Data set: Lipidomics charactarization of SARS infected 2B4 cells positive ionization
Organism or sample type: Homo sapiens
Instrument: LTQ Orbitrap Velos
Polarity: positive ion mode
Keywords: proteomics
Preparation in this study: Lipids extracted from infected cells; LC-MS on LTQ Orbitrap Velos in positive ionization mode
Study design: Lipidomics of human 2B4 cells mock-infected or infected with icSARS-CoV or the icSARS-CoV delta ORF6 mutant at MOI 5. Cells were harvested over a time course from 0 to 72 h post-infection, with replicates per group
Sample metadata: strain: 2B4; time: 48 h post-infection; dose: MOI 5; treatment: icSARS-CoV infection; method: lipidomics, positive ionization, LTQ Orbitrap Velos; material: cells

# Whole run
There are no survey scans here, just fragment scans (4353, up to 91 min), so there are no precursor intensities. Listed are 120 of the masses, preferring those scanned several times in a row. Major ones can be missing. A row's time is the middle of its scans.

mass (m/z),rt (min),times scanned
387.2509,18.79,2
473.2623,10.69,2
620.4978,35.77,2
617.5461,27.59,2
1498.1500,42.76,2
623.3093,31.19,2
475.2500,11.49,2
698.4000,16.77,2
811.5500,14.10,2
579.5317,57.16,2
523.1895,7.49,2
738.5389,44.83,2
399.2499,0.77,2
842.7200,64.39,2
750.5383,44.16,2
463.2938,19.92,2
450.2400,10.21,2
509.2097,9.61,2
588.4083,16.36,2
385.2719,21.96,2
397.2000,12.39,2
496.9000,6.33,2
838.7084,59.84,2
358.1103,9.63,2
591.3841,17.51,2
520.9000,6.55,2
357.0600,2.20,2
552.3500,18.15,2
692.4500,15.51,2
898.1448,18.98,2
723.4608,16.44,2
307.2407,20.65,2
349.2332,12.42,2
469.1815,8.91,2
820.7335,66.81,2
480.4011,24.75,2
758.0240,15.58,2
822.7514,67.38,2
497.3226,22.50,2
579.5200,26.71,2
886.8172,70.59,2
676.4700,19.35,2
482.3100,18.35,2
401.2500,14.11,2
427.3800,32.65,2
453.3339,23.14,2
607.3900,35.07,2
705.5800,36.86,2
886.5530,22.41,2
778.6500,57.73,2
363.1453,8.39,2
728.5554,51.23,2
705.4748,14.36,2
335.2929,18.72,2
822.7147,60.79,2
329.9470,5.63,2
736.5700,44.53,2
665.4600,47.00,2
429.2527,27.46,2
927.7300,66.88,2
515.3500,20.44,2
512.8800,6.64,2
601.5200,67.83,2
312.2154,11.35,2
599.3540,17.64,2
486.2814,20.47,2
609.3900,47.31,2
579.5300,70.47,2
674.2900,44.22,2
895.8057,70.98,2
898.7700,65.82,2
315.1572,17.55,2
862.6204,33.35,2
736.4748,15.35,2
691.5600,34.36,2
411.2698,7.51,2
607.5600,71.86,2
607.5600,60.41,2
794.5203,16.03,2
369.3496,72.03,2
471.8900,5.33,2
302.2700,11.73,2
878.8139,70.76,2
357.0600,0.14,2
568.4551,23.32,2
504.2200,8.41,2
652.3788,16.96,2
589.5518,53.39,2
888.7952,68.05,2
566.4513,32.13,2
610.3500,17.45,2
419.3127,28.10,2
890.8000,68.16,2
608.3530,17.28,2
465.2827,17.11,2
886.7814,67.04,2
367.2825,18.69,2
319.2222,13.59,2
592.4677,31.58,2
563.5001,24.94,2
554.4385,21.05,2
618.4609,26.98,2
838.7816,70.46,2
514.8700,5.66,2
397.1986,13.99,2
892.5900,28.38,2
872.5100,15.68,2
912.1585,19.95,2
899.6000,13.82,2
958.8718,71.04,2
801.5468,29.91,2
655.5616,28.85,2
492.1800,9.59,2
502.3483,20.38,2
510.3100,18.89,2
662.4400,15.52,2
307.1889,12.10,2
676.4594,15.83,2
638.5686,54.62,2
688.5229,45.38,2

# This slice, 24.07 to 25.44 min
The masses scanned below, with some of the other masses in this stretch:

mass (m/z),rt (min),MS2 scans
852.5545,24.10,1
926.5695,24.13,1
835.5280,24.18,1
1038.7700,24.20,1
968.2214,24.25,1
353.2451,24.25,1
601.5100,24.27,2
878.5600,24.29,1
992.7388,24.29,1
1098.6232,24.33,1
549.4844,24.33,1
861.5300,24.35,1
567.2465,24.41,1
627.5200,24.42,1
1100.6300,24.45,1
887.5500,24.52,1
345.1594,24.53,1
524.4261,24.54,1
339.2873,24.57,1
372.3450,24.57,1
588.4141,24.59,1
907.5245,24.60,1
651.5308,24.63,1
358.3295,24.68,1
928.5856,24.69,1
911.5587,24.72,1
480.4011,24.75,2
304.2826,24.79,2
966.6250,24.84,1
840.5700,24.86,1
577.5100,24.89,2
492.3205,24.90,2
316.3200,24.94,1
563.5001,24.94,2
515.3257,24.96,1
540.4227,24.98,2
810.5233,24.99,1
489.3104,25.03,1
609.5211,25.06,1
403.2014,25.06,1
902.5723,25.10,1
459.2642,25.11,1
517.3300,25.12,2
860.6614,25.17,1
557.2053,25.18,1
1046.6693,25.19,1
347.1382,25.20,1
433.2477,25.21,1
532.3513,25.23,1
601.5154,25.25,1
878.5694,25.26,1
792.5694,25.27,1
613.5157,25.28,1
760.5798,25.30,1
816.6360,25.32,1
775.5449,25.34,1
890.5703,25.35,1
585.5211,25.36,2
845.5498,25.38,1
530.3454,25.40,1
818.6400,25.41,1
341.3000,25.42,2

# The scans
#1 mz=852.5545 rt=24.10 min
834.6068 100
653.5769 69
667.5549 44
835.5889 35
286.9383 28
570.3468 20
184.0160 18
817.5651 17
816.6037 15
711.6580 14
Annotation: Best ion formula, uncertain: C43H83NO13P+. This ion alone may not settle the call. Much of the strong signal is not assigned to this ion.

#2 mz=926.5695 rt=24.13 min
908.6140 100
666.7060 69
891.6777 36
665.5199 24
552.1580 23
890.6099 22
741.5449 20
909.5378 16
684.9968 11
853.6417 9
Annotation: Best ion formula, uncertain: C49H85NO13P+. This scan alone may not settle the call. Much of the strong signal is not assigned to this ion.

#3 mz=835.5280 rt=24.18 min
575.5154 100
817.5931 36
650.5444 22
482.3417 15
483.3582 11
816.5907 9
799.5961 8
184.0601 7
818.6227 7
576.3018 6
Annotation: Best ion formula, uncertain: C48H76NaO10+.

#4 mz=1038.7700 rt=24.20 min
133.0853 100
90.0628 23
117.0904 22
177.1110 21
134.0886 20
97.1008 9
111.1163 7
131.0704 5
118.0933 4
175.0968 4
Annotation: Best ion formula, uncertain: C52H110NO18+. What was isolated is the M+2 isotope of that ion.

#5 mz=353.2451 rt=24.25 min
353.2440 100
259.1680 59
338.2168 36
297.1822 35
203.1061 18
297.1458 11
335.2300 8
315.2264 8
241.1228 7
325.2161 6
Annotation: Mass differences fit C4H8 to 297.1822. No formula scored well. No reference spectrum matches.

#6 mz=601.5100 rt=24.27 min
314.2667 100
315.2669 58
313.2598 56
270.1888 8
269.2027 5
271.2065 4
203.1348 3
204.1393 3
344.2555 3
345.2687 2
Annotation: Ranked ion formulas (unconfirmed): C34H69N2O6+ 0.10. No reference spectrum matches.

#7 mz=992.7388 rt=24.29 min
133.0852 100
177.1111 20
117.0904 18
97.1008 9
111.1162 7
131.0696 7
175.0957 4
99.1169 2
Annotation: Ion C50H106NO17+, likely [M+NH4]+ of C50H102O17; structure open.
Ranked candidates for C50H102O17 [M+NH4]+: CCCCCCCCCCCCCCCCCCOCCOCCOCCOCCOCCOCCOCCOCCOCCOCCOCCOCCOCCOCCOCCOCCO, p=0.50 | CC(C)CCCCCCCCCCCCCCCOCCOCCOCCOCCOCCOCCOCCOCCOCCOCCOCCOCCOCCOCCOCCOCCO, p=0.05 | not listed, p=0.45
Fragment ions: 97.1008 C7H13+ | 111.1162 C8H15+ | 117.0904 C6H13O2+ | 131.0696 C6H11O3+ | 133.0852 C6H13O3+ | 177.1111 C8H17O4+

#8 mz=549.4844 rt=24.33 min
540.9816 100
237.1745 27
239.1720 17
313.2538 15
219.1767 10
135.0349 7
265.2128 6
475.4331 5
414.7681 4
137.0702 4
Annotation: Composition C35H65O4+; not identified further. This scan alone may not settle the call. Much of the strong signal is not assigned to this ion.

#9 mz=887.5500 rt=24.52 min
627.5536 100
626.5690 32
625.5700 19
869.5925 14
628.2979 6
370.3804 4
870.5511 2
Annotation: A weak lead: PI 38:5, C47H81O13P, [M+H]+. What was isolated is the M+2 isotope of that ion.

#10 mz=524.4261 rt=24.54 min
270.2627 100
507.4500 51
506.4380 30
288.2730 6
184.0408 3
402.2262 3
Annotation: Best ion formula, uncertain: C31H58NO5+. This scan alone may not settle the call. Much of the strong signal is not assigned to this ion.

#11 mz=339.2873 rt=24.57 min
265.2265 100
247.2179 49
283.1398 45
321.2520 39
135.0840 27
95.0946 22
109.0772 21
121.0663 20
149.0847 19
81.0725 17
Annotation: Best ion formula, uncertain: C21H39O3+. This scan alone may not settle the call. Much of the strong signal is not assigned to this ion.

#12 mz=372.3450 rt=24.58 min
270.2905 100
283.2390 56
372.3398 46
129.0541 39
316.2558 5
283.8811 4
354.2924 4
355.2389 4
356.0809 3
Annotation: Best ion formula, uncertain: C22H46NO3+. This scan alone may not settle the call.
Fragment ions: 129.0541 C6H9O3+

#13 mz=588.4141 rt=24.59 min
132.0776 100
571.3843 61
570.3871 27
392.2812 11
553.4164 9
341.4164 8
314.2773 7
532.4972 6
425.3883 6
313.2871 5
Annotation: Ranked ion formulas (unconfirmed): C33H60NNaO4P+ 0.76; C37H54N3O3+ 0.24. Top candidate: [M+Na]+ of C33H60NO4P. If C33H60NNaO4P+: fragments: 571.3843 C33H57NaO4P+, 313.2871 C23H37+, 132.0776 C7H11NNa+. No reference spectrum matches.

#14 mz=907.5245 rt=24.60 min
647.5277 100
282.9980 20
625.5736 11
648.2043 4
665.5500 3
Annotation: Ion C47H81NaO13P+, likely [M+Na]+ of C47H81O13P; structure open. This scan alone may not settle the call.
Fragment ions: 625.5736 C39H77O5+

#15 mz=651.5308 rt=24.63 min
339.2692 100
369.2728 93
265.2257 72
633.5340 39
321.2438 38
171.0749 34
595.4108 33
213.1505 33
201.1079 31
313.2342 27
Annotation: Composition C43H71O4+; not identified further. This scan alone may not settle the call. Much of the strong signal is not assigned to this ion.

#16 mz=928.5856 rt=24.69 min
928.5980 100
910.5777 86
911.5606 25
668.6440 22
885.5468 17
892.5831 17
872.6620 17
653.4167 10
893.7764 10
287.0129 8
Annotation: Best ion formula, uncertain: C49H87NO13P+. This scan alone may not settle the call.
Fragment ions: 653.4167 C36H62O8P+ | 668.6440 C46H84O2+• | 885.5468 C47H82O13P+ | 910.5777 C49H85NO12P+ | 911.5606 C49H84O13P+

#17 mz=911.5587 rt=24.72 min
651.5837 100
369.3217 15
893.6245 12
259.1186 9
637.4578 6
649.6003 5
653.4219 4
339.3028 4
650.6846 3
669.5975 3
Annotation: Probably PI 40:6, C49H83O13P, as [M+H]+. This scan alone may not settle the call.
Fragment ions: 637.4578 C37H66O6P+ | 653.4219 C36H61O10+

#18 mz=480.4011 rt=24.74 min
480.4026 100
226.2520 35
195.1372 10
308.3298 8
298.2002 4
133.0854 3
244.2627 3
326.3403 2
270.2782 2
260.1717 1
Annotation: Best ion formula, uncertain: C29H54NO4+.
Fragment ions: 195.1372 C12H19O2+ | 226.2520 C15H32N+ | 244.2627 C15H34NO+ | 270.2782 C17H36NO+ | 298.2002 C16H28NO4+ | 308.3298 C21H42N+ | 326.3403 C21H44NO+ | 480.4026 precursor

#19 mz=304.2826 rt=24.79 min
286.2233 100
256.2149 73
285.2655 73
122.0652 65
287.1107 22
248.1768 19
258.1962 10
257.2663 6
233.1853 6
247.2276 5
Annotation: Best ion formula, uncertain: C17H38NO3+. Much of the strong signal is not assigned to this ion.

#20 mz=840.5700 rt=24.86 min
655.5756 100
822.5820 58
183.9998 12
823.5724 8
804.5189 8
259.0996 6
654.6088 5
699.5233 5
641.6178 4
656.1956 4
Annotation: A weak lead: PS 40:4, C46H82NO10P, [M+H]+. This scan alone may not settle the call.
Fragment ions: 183.9998 C3H7NO6P+ | 655.5756 C40H80O4P+

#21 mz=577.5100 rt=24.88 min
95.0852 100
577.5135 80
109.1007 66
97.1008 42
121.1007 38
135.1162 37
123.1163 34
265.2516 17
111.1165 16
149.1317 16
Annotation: Fragments with one fitting formula: 149.1317 C11H17+, 135.1162 C10H15+, 123.1163 C9H15+, 121.1007 C9H13+, 111.1165 C8H15+, 109.1007 C8H13+, 97.1008 C7H13+, 95.0852 C7H11+. No formula scored well. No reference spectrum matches.

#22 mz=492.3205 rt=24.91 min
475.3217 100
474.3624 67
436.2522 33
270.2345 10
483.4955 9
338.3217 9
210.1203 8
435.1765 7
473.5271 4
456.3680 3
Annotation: Best ion formula, uncertain: C28H47NO4P+. This ion alone may not settle the call.

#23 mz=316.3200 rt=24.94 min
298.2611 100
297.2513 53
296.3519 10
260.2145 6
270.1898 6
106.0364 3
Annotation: Best ion formula, uncertain: C19H42NO2+. This scan alone may not settle the call. Much of the strong signal is not assigned to this ion.

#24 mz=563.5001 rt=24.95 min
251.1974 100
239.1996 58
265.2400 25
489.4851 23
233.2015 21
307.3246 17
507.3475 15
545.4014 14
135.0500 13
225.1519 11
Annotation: Composition C36H67O4+; not identified further. This scan alone may not settle the call.

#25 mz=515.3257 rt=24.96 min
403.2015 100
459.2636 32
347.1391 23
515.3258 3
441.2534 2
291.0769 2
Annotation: Ion C31H48O4P+, likely [M+H]+ of C31H47O4P; structure open.
Fragment ions: 347.1391 C19H24O4P+ | 403.2015 C23H32O4P+ | 459.2636 C27H40O4P+ | 515.3258 precursor

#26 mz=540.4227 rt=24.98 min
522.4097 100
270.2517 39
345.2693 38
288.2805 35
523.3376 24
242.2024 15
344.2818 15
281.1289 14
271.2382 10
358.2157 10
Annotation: Best ion formula, uncertain: C31H58NO6+. This scan alone may not settle the call.

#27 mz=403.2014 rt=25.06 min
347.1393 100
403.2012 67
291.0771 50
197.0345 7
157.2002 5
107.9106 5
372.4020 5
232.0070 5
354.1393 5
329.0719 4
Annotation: Best ion formula, uncertain: C23H32O4P+.
Ranked candidates for C23H31O4P [M+H]+: Cc1cc2c(c(C(C)(C)C)c1)OP(=O)(O)Oc1c(cc(C)cc1C(C)(C)C)C2, p=0.31 | not listed, p=0.69
Fragment ions: 197.0345 C9H10O3P+ | 291.0771 C15H16O4P+ | 347.1393 C19H24O4P+ | 403.2012 precursor

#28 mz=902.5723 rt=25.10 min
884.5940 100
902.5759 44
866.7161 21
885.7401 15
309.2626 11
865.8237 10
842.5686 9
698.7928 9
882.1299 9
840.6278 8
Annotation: Best ion formula, uncertain: C47H85NO13P+. This ion alone may not settle the call. Much of the strong signal is not assigned to this ion.

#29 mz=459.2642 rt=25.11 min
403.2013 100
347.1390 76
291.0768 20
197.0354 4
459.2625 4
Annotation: Best ion formula, uncertain: C27H40O4P+.
Fragment ions: 291.0768 C15H16O4P+ | 347.1390 C19H24O4P+ | 403.2013 C23H32O4P+ | 459.2625 precursor

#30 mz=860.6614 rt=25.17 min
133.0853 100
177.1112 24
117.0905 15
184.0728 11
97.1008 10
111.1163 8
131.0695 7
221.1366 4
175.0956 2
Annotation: Tentatively CCCCCCCCCCCCCCCCCCOCCOCCOCCOCCOCCOCCOCCOCCOCCOCCOCCOCCOCCO or a related isomer (C44H90O14, [M+NH4]+).
Fragment ions: 97.1008 C7H13+ | 111.1163 C8H15+ | 117.0905 C6H13O2+ | 131.0695 C6H11O3+ | 133.0853 C6H13O3+ | 177.1112 C8H17O4+ | 221.1366 C10H21O5+

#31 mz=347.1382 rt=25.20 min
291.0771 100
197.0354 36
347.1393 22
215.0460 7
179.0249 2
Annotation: Mass differences fit C4H8 to 291.0771. Ranked ion formulas (unconfirmed): C19H24O4P+ 0.76. Top candidate: [M+H]+ of C19H23O4P. If C19H24O4P+: assigned ions: 291.0771 C15H16O4P+, 215.0460 C9H12O4P+, 197.0354 C9H10O3P+. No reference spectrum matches.

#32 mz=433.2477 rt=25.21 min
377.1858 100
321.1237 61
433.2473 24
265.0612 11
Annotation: Ion C25H38O4P+, likely [M+H]+ of C25H37O4P; structure open.
Fragment ions: 265.0612 C13H14O4P+ | 321.1237 C17H22O4P+ | 377.1858 C21H30O4P+ | 433.2473 precursor

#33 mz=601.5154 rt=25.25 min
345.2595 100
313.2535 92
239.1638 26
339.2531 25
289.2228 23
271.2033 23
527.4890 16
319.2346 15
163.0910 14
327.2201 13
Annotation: Best ion formula, uncertain: C39H69O4+.

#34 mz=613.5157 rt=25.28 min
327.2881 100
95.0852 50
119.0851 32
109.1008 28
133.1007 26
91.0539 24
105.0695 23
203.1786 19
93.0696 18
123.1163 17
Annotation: Best ion formula, uncertain: C40H69O4+.
Fragment ions: 91.0539 C7H7+ | 93.0696 C7H9+ | 95.0852 C7H11+ | 105.0695 C8H9+ | 109.1008 C8H13+ | 119.0851 C9H11+ | 123.1163 C9H15+ | 133.1007 C10H13+ | 203.1786 C15H23+ | 327.2881 C20H39O3+

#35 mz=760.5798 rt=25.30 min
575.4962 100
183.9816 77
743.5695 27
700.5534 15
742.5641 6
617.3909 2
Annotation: Best ion formula, uncertain: C42H83NO8P+. This scan alone may not settle the call. Much of the strong signal is not assigned to this ion.

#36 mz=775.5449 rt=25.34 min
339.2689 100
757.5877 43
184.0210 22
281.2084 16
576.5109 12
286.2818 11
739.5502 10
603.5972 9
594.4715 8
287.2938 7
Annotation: Best ion formula, uncertain: C42H80O10P+. This scan alone may not settle the call.

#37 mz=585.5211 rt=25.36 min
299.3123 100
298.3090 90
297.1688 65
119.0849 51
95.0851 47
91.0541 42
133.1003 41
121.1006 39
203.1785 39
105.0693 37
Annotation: Fragments with one fitting formula: 133.1003 C10H13+, 121.1006 C9H13+, 119.0849 C9H11+, 105.0693 C8H9+, 95.0851 C7H11+, 91.0541 C7H7+. Commonly read as 91.0541 (benzyl or tropylium), though other structures fit. No formula scored well. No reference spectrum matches.

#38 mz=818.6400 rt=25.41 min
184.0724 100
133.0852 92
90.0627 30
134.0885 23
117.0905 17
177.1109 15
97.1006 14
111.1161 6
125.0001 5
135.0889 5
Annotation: Fragments with one fitting formula: 133.0852 C6H13O3+, 117.0905 C6H13O2+, 111.1161 C8H15+, 97.1006 C7H13+. Commonly read as 133.0852 (polyethylene glycol unit), though other structures fit. No formula scored well. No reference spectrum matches.

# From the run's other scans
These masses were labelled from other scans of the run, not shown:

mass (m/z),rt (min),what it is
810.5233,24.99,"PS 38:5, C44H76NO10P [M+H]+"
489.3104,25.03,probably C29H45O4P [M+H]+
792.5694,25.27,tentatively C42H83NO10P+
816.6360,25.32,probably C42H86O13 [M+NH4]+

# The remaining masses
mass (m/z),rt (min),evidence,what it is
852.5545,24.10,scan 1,tentatively C43H83NO13P+ (the spectrum may be mixed)
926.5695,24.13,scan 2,tentatively C49H85NO13P+ (the spectrum may be mixed)
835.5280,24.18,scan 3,tentatively C48H76NaO10+
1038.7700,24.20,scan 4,perhaps an isotope peak of C52H110NO18+
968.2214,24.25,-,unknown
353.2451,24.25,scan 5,unknown
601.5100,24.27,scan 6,unknown
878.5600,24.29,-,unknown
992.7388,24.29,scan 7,probably C50H102O17 [M+NH4]+
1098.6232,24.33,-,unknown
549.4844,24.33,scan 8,probably C35H65O4+ (the spectrum may be mixed)
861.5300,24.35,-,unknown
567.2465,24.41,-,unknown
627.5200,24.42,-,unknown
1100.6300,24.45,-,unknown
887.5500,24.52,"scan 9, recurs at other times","perhaps an isotope peak of C47H82O13P+ (perhaps background, or a peak's tail)"
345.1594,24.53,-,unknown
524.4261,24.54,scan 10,tentatively C31H58NO5+ (the spectrum may be mixed)
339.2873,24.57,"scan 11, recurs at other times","tentatively C21H39O3+ (the spectrum may be mixed) (perhaps background, or a peak's tail)"
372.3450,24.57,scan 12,tentatively C22H46NO3+
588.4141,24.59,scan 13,unknown
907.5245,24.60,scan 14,probably C47H81O13P [M+Na]+
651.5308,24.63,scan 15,probably C43H71O4+ (the spectrum may be mixed)
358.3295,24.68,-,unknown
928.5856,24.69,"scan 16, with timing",probably [M+NH4]+ of the molecule that gives 911.5587 (likely PI 40:6)
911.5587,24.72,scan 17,"likely PI 40:6, C49H83O13P [M+H]+"
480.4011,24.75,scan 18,tentatively C29H54NO4+
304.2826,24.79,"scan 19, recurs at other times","tentatively C17H38NO3+ (the spectrum may be mixed) (perhaps background, or a peak's tail)"
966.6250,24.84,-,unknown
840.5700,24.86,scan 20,"tentatively PS 40:4, C46H82NO10P [M+H]+"
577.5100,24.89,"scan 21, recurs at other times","unknown (perhaps background, or a peak's tail)"
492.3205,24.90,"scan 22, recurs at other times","tentatively C28H47NO4P+ (perhaps background, or a peak's tail)"
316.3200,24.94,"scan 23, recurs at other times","tentatively C19H42NO2+ (the spectrum may be mixed) (perhaps background, or a peak's tail)"
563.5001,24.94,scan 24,probably C36H67O4+
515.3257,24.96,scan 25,probably C31H47O4P [M+H]+
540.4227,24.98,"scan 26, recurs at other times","tentatively C31H58NO6+ (perhaps background, or a peak's tail)"
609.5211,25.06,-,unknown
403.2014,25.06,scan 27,tentatively C23H32O4P+
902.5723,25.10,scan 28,tentatively C47H85NO13P+ (the spectrum may be mixed)
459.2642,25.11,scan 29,tentatively C27H40O4P+
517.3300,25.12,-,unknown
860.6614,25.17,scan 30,"tentatively CCCCCCCCCCCCCCCCCCOCCOCCOCCOCCOCCOCCOCCOCCOCCOCCOCCOCCOCCO or an isomer, C44H90O14 [M+NH4]+, usually a lab contaminant"
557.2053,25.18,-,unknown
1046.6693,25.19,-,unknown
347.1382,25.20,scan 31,unknown
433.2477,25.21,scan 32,probably C25H37O4P [M+H]+
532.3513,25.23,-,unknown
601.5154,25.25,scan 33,tentatively C39H69O4+
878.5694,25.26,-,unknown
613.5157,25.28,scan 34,tentatively C40H69O4+
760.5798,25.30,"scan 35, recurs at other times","tentatively C42H83NO8P+ (the spectrum may be mixed) (perhaps background, or a peak's tail)"
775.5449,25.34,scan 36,tentatively C42H80O10P+
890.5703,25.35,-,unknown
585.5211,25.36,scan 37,unknown
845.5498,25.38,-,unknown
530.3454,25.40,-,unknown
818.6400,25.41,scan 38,unknown
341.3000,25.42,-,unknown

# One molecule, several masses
- At 24.72 min, 2 masses probably come from one molecule, likely PI 40:6 (C49H83O13P): 911.5587 [M+H]+ and 928.5856 [M+NH4]+.